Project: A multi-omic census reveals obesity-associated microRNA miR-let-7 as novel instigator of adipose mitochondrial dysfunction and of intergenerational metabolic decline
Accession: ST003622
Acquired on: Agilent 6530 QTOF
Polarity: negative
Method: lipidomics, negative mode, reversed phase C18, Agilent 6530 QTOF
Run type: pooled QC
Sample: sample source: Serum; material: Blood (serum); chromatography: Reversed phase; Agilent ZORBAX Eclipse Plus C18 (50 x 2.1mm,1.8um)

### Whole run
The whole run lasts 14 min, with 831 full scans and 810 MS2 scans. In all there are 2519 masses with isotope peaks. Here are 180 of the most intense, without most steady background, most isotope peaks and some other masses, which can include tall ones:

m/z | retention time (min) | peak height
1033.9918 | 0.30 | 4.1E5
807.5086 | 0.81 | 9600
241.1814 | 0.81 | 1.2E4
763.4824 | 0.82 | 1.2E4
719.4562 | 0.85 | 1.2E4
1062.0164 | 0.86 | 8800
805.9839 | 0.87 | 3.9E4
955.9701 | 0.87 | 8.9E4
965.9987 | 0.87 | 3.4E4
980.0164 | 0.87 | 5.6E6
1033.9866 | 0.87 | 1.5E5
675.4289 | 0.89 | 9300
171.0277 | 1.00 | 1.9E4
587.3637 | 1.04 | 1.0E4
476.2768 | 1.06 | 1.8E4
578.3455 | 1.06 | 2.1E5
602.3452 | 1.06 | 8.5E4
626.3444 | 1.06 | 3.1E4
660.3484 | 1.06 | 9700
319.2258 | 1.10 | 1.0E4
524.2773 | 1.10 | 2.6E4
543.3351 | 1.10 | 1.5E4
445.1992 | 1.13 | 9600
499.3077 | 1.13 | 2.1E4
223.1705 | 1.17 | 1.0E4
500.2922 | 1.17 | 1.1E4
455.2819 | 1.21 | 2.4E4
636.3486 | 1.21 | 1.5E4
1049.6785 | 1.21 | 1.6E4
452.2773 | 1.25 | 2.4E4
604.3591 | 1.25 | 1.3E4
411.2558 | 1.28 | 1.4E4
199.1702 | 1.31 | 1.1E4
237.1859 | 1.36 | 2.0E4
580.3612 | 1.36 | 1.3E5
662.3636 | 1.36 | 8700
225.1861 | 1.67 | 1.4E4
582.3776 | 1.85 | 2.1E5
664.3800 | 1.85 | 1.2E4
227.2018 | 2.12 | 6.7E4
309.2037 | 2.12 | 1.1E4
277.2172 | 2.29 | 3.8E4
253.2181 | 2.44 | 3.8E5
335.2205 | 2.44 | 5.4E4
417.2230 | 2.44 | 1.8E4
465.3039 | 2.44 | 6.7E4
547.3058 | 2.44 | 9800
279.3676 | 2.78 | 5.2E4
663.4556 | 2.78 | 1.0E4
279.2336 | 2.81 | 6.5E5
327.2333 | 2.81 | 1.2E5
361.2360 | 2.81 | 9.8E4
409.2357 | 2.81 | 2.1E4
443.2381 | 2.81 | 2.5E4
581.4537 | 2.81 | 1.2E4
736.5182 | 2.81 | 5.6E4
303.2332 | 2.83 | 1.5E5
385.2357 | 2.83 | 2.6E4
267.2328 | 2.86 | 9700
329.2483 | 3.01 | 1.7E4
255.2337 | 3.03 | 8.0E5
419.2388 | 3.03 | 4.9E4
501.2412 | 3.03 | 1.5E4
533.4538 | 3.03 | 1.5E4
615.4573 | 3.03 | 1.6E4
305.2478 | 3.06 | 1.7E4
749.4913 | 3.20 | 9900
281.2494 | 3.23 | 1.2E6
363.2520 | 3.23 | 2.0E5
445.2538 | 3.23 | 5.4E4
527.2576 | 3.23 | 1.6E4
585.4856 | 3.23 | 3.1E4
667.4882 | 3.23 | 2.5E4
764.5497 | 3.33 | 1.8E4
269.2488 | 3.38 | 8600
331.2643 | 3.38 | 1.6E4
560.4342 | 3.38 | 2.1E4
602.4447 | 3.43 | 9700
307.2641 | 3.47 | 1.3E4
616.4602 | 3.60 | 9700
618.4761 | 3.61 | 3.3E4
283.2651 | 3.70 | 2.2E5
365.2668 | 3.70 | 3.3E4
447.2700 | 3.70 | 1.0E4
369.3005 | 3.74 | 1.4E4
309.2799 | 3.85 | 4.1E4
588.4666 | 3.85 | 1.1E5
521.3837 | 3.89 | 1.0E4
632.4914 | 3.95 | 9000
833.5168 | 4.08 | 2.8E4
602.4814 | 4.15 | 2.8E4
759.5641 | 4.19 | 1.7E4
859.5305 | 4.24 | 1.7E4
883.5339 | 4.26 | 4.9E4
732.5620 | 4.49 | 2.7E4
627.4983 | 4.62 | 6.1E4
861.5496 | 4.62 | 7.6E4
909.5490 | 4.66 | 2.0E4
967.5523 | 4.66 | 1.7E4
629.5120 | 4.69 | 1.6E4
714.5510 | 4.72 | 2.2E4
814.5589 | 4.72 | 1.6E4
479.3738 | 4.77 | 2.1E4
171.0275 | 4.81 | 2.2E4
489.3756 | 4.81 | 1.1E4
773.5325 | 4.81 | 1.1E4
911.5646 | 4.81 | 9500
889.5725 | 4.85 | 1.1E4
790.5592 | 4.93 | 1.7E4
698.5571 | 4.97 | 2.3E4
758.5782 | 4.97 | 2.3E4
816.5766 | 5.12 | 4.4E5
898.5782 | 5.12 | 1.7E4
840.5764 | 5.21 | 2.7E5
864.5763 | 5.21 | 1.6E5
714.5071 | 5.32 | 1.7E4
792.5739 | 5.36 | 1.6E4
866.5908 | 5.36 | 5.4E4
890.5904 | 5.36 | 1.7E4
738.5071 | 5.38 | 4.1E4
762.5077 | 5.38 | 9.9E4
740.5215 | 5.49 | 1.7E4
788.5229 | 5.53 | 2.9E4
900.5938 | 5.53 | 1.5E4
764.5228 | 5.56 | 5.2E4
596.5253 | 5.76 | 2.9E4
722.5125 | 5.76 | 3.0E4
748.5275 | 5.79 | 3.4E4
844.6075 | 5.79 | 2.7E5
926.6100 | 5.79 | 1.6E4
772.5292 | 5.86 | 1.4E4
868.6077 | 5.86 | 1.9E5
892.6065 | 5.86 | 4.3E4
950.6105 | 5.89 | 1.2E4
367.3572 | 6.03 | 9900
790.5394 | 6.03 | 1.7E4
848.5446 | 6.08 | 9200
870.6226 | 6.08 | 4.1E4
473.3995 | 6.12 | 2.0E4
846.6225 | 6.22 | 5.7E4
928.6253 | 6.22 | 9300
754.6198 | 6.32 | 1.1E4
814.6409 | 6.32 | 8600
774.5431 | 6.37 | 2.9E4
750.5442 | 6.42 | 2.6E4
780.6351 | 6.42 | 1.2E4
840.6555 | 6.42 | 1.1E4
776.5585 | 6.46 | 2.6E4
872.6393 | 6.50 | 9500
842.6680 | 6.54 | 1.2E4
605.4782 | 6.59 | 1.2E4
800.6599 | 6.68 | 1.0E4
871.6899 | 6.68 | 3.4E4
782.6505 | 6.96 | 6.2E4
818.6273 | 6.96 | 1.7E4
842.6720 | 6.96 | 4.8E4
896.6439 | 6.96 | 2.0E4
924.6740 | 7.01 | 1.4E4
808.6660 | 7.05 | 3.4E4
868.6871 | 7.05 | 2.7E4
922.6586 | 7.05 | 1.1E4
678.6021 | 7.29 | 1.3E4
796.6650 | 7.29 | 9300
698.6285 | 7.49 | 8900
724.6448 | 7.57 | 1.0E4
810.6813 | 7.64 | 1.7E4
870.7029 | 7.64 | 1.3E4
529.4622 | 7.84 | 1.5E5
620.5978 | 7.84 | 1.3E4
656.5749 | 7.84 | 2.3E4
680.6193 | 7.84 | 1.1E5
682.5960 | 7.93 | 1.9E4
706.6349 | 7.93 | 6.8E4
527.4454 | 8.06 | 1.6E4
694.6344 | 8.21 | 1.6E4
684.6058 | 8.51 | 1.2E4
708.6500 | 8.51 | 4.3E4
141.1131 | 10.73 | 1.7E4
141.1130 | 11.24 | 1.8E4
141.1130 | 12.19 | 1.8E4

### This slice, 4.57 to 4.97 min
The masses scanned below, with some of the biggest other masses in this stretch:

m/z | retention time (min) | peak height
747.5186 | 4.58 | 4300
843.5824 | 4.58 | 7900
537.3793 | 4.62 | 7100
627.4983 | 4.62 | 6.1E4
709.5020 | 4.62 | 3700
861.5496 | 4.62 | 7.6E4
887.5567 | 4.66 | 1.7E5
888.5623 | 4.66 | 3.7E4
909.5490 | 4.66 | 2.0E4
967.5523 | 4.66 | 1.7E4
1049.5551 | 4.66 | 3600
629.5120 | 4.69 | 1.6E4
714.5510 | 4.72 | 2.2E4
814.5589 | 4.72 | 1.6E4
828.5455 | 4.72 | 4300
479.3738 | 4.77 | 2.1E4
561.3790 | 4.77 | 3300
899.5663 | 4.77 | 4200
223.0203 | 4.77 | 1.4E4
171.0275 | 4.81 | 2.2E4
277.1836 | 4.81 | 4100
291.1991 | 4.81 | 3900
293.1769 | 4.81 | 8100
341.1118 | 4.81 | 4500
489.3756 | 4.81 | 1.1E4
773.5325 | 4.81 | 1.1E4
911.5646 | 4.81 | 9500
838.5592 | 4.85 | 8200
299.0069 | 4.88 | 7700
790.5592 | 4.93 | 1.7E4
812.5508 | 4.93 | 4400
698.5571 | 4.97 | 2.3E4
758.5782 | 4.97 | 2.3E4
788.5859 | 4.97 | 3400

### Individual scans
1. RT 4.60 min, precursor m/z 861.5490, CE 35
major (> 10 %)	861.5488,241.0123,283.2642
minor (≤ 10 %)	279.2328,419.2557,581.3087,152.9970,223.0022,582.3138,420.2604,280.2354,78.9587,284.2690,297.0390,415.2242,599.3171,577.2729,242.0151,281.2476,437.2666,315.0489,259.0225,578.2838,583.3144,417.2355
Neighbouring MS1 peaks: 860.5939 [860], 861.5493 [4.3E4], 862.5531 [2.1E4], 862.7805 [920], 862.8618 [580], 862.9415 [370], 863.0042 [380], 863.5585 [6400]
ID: Lipid: PI 18:0_18:2 (C45H83O13P, [M-H]-).
Annotated peaks:
- m/z 861.5488 precursor
- m/z 599.3171 C27H52O12P-
- m/z 581.3087 C27H50O11P-
- m/z 437.2666 C21H42O7P-
- m/z 419.2557 C21H40O6P-
- m/z 415.2242 C21H36O6P-
- m/z 315.0489 C9H16O10P-
- m/z 283.2642 C18H35O2-
- m/z 281.2476 C18H33O2-
- m/z 279.2328 C18H31O2-
- m/z 259.0225 C6H12O9P-
- m/z 241.0123 C6H10O8P-
- m/z 223.0022 C6H8O7P-
- m/z 78.9587 O3P-

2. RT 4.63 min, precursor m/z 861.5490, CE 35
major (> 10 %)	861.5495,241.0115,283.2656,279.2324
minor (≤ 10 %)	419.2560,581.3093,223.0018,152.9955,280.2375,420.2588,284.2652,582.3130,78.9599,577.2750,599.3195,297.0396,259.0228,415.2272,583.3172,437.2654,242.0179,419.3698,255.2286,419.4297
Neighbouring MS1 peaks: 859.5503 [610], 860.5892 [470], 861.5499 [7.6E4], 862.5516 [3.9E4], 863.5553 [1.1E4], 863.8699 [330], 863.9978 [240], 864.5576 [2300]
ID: [M-H]- of PI 18:0_18:2, C45H83O13P (rule-based lipid annotation).
Annotated peaks:
- m/z 861.5495 precursor
- m/z 599.3195 C27H52O12P-
- m/z 581.3093 C27H50O11P-
- m/z 437.2654 C21H42O7P-
- m/z 419.2560 C21H40O6P-
- m/z 297.0396 C16H9O6-
- m/z 279.2324 C18H31O2-
- m/z 259.0228 C6H12O9P-
- m/z 241.0115 C6H10O8P-
- m/z 223.0018 C6H8O7P-
- m/z 152.9955 C3H6O5P-
- m/z 78.9599 O3P-

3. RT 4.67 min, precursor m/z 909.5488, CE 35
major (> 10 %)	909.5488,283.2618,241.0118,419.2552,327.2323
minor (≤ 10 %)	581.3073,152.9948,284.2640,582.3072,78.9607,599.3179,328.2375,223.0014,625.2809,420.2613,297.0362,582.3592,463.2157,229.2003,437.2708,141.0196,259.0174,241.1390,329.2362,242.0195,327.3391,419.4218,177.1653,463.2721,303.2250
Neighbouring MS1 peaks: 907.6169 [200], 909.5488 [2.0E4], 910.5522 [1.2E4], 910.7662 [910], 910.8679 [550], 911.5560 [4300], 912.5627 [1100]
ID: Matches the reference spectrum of PI 40:6: C49H83O13P, ion [M-H]-.
Annotated peaks:
- m/z 909.5488 precursor
- m/z 599.3179 C27H52O12P-
- m/z 581.3073 C27H50O11P-
- m/z 419.2552 C21H40O6P-
- m/z 327.2323 C22H31O2-
- m/z 259.0174 C13H8O4P-
- m/z 241.0118 C6H10O8P-
- m/z 223.0014 C6H8O7P-
- m/z 152.9948 C3H6O5P-

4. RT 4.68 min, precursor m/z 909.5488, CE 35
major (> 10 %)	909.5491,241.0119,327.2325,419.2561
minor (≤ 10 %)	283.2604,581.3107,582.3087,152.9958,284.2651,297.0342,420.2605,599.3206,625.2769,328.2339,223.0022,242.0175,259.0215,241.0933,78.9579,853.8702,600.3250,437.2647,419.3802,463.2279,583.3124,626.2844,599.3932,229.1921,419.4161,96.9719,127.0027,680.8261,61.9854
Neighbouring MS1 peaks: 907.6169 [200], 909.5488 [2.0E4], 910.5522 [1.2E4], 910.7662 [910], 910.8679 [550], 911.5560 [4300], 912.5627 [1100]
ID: Lipid PI 40:6 (C49H83O13P, [M-H]-), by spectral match. Belongs to phosphatidylinositol.
Annotated peaks:
- m/z 909.5491 precursor
- m/z 625.2769 C31H46O11P-
- m/z 581.3107 C27H50O11P-
- m/z 419.2561 C21H40O6P-
- m/z 327.2325 C22H31O2-
- m/z 259.0215 C6H12O9P-
- m/z 241.0119 C6H10O8P-
- m/z 223.0022 C6H8O7P-
- m/z 152.9958 C3H6O5P-

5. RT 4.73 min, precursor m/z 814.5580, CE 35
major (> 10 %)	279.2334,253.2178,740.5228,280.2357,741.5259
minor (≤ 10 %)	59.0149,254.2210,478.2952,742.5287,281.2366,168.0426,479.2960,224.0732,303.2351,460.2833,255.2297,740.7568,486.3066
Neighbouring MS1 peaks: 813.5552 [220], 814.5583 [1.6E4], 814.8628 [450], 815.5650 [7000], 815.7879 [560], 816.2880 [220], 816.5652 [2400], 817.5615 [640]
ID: Level 3: PC 16:1_18:2 | C42H78NO8P | [M+CH3COO]-. Chain lengths come from the fragments; sn-positions and double-bond positions are open.
Annotated peaks:
- m/z 740.5228 C41H75NO8P- (loss of C3H6O2)
- m/z 478.2952 C23H45NO7P-
- m/z 279.2334 C18H31O2-
- m/z 253.2178 C16H29O2-

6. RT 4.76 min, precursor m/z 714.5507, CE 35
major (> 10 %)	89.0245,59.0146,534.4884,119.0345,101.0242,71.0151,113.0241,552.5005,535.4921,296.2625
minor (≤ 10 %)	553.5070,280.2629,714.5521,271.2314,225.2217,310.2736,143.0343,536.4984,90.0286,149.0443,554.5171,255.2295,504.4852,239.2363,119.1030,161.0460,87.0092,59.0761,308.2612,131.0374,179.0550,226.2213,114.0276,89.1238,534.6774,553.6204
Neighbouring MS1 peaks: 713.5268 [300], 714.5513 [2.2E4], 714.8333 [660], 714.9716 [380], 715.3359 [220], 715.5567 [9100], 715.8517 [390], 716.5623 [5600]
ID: Likely formula C40H77NO9 ([M-H]-, ion C40H76NO9-).
Annotated peaks:
- m/z 714.5521 precursor
- m/z 552.5005 C34H66NO4-
- m/z 534.4884 C34H64NO3-
- m/z 310.2736 C19H36NO2-
- m/z 225.2217 C15H29O-
- m/z 143.0343 C6H7O4-
- m/z 119.0345 C4H7O4-
- m/z 113.0241 C5H5O3-
- m/z 101.0242 C4H5O3-
- m/z 89.0245 C3H5O3-
- m/z 59.0146 C2H3O2-

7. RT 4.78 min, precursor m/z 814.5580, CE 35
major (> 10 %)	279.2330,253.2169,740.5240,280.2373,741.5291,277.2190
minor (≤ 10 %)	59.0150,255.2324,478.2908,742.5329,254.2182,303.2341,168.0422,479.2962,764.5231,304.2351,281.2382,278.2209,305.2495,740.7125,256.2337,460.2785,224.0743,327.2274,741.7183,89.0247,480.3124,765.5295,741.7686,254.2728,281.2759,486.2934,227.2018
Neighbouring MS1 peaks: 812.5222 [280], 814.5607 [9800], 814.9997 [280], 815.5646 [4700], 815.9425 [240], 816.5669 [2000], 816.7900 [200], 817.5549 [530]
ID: PC 16:1_18:2, C42H78NO8P, [M+CH3COO]-; phosphatidylcholine by its class-specific fragments.
Annotated peaks:
- m/z 740.5240 C41H75NO8P- (loss of C3H6O2)
- m/z 303.2341 C20H31O2-
- m/z 279.2330 C18H31O2-
- m/z 255.2324 C16H31O2-
- m/z 253.2169 C16H29O2-
- m/z 168.0422 C4H11NO4P-

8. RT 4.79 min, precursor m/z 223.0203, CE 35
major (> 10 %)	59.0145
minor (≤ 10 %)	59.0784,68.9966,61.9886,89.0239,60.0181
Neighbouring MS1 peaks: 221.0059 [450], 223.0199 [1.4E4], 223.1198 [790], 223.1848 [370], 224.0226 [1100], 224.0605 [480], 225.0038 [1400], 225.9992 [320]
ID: Candidate ion formulas, none certain: C7H12O4PS-, score 0.13. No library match.

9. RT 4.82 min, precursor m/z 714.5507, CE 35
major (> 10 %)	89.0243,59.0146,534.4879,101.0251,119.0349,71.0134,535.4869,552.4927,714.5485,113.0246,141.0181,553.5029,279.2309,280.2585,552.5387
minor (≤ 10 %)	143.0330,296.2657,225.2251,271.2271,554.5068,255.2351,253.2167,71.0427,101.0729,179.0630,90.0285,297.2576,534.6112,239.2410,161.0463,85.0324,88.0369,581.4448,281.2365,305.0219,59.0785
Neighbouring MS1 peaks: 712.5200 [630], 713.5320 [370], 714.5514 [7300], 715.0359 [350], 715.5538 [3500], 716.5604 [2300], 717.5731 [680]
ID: Likely formula C40H77NO9 ([M-H]-, ion C40H76NO9-).
Annotated peaks:
- m/z 714.5485 precursor
- m/z 552.4927 C38H64O2-•
- m/z 535.4869 C38H63O-
- m/z 534.4879 C34H64NO3-
- m/z 297.2576 C22H33-
- m/z 271.2271 C16H31O3-
- m/z 253.2167 C16H29O2-
- m/z 161.0463 C6H9O5-
- m/z 119.0349 C4H7O4-
- m/z 113.0246 C5H5O3-
- m/z 101.0251 C4H5O3-
- m/z 89.0243 C3H5O3-
- m/z 71.0134 C3H3O2-
- m/z 59.0146 C2H3O2-

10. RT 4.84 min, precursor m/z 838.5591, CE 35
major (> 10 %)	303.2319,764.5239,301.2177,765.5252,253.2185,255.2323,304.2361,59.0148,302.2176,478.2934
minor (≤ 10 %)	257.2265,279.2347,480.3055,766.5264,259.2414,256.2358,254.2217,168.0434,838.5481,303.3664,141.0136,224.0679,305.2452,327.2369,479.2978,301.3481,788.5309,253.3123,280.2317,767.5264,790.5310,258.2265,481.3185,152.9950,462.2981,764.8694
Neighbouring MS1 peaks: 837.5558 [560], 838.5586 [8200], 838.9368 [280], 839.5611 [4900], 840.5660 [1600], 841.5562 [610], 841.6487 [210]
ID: [M+CH3COO]- of PC 36:5, C44H78NO8P (rule-based lipid annotation).
Annotated peaks:
- m/z 764.5239 C43H75NO8P- (loss of C3H6O2)
- m/z 478.2934 C23H45NO7P-
- m/z 303.2319 C20H31O2-
- m/z 301.2177 C20H29O2-
- m/z 257.2265 C19H29-
- m/z 255.2323 C16H31O2-
- m/z 168.0434 C4H11NO4P-
- m/z 59.0148 C2H3O2-

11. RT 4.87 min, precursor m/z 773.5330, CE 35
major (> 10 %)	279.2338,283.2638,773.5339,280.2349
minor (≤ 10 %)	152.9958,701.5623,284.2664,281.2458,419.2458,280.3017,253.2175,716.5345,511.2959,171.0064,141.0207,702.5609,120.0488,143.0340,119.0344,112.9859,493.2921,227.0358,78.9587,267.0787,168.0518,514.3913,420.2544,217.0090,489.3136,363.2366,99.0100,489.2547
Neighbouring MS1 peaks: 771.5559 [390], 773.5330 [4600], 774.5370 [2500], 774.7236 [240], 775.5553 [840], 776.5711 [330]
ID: PG 18:0_18:2, C42H79O10P, [M-H]-; phosphatidylglycerol (or its isomer BMP) by its class-specific fragments.
Annotated peaks:
- m/z 773.5339 precursor
- m/z 283.2638 C18H35O2-
- m/z 279.2338 C18H31O2-
- m/z 152.9958 C3H6O5P-

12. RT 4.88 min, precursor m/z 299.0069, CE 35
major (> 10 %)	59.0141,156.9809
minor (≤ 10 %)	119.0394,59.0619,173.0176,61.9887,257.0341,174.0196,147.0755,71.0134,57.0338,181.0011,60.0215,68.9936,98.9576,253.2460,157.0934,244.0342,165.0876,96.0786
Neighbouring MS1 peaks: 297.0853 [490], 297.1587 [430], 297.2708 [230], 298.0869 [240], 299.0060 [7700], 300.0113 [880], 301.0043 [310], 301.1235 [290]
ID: By mass alone: 59.0619 C2H7N2-, 59.0141 C2H3O2-. No confident formula. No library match.

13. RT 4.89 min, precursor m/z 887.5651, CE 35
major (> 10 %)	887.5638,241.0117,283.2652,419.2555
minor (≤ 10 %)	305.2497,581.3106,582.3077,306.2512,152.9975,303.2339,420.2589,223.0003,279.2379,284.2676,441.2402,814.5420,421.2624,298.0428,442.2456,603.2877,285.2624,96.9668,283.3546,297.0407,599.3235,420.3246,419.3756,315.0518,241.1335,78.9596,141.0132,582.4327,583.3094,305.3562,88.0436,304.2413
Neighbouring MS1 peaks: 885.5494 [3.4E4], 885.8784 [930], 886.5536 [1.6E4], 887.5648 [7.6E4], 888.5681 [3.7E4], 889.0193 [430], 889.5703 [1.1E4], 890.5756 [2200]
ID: Fragments are those of a phosphatidylinositol. Mass fits PI 18:0_20:3, C47H85O13P, as [M-H]-.
Annotated peaks:
- m/z 887.5638 precursor
- m/z 581.3106 C27H50O11P-
- m/z 441.2402 C23H38O6P-
- m/z 419.3756 C24H51O5-
- m/z 419.2555 C21H40O6P-
- m/z 315.0518 C16H11O7-
- m/z 305.2497 C20H33O2-
- m/z 303.2339 C20H31O2-
- m/z 297.0407 C16H9O6-
- m/z 283.2652 C18H35O2-
- m/z 241.0117 C6H10O8P-
- m/z 223.0003 C6H8O7P-
- m/z 78.9596 O3P-

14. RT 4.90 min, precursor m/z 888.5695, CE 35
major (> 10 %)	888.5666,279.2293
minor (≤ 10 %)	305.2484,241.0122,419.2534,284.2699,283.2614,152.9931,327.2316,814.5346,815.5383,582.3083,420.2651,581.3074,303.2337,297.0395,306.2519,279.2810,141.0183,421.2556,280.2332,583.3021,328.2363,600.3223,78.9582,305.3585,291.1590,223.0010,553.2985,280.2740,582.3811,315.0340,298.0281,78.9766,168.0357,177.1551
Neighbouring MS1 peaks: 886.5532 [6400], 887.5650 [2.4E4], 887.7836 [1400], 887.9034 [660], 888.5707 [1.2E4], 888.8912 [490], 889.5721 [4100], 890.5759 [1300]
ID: Ion formula probably C47H84O13P-. The selected precursor is its M+1 isotope peak.

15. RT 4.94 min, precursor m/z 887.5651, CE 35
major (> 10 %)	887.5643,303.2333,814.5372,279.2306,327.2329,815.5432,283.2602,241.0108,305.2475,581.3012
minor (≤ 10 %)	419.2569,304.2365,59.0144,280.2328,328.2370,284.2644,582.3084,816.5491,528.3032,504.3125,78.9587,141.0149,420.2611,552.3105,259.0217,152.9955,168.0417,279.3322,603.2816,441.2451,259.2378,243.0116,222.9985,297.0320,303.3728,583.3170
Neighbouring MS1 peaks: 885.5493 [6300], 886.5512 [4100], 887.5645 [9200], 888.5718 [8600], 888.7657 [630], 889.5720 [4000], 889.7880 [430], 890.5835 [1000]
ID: Likely formula C47H85O13P ([M-H]-, ion C47H84O13P-). Likely class: Glycerophospholipids.
Annotated peaks:
- m/z 887.5643 precursor
- m/z 815.5432 C44H80O11P- (loss of C3H4O2)
- m/z 814.5372 C44H79O11P-•
- m/z 441.2451 C30H33O3-
- m/z 419.2569 C21H40O6P-
- m/z 327.2329 C22H31O2-
- m/z 305.2475 C20H33O2-
- m/z 303.2333 C20H31O2-
- m/z 297.0320 C16H10O4P-
- m/z 259.0217 C6H12O9P-
- m/z 241.0108 C6H10O8P-
- m/z 152.9955 C3H6O5P-
- m/z 78.9587 O3P-
- m/z 59.0144 C2H3O2-

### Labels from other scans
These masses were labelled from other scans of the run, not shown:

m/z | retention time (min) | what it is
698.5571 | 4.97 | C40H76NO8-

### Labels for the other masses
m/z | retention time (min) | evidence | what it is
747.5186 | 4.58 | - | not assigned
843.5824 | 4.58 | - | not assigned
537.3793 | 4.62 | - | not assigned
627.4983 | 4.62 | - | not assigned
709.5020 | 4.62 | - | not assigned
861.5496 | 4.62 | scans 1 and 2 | PI 18:0_18:2, C45H83O13P [M-H]-
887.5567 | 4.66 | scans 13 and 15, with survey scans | probably an isotope peak of 885.5505, and not the ion that its scan alone suggests
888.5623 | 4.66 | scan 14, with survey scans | probably an isotope peak of 885.5505
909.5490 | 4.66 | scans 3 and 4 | putatively PI 40:6, C49H83O13P [M-H]-
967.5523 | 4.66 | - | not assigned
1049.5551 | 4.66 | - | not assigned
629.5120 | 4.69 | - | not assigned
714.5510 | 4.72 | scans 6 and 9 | probably C40H77NO9 [M-H]-
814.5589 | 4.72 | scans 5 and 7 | PC 16:1_18:2, C42H78NO8P [M+CH3COO]-
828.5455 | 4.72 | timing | probably [M+CF3COO]- of the molecule that gives 714.5510 (C40H77NO9)
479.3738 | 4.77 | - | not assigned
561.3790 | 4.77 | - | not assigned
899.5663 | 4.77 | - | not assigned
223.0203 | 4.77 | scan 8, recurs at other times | not assigned (perhaps background, or a peak's tail)
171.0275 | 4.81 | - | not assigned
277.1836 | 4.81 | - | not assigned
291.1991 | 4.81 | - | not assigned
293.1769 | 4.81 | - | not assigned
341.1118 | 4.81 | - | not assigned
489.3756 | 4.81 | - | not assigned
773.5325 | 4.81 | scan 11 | PG 18:0_18:2 or its isomer BMP, C42H79O10P [M-H]-
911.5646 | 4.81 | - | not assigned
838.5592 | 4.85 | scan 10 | PC 36:5, C44H78NO8P [M+CH3COO]-
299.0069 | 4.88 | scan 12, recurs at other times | not assigned (perhaps background, or a peak's tail)
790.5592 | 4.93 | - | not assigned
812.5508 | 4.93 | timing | probably [M+CF3COO]- of the molecule that gives 698.5571 (C40H77NO8)
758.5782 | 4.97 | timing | probably [M+CH3COO]- of the molecule that gives 698.5571 (C40H77NO8)
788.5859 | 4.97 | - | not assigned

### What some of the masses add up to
- At 4.72 min, 2 masses probably come from one molecule, C40H77NO9: 714.5510 [M-H]- and 828.5455 [M+CF3COO]-.
- At 4.97 min, 3 masses probably come from one molecule, C40H77NO8: 698.5571 [M-H]-, 758.5782 [M+CH3COO]- and 812.5508 [M+CF3COO]-.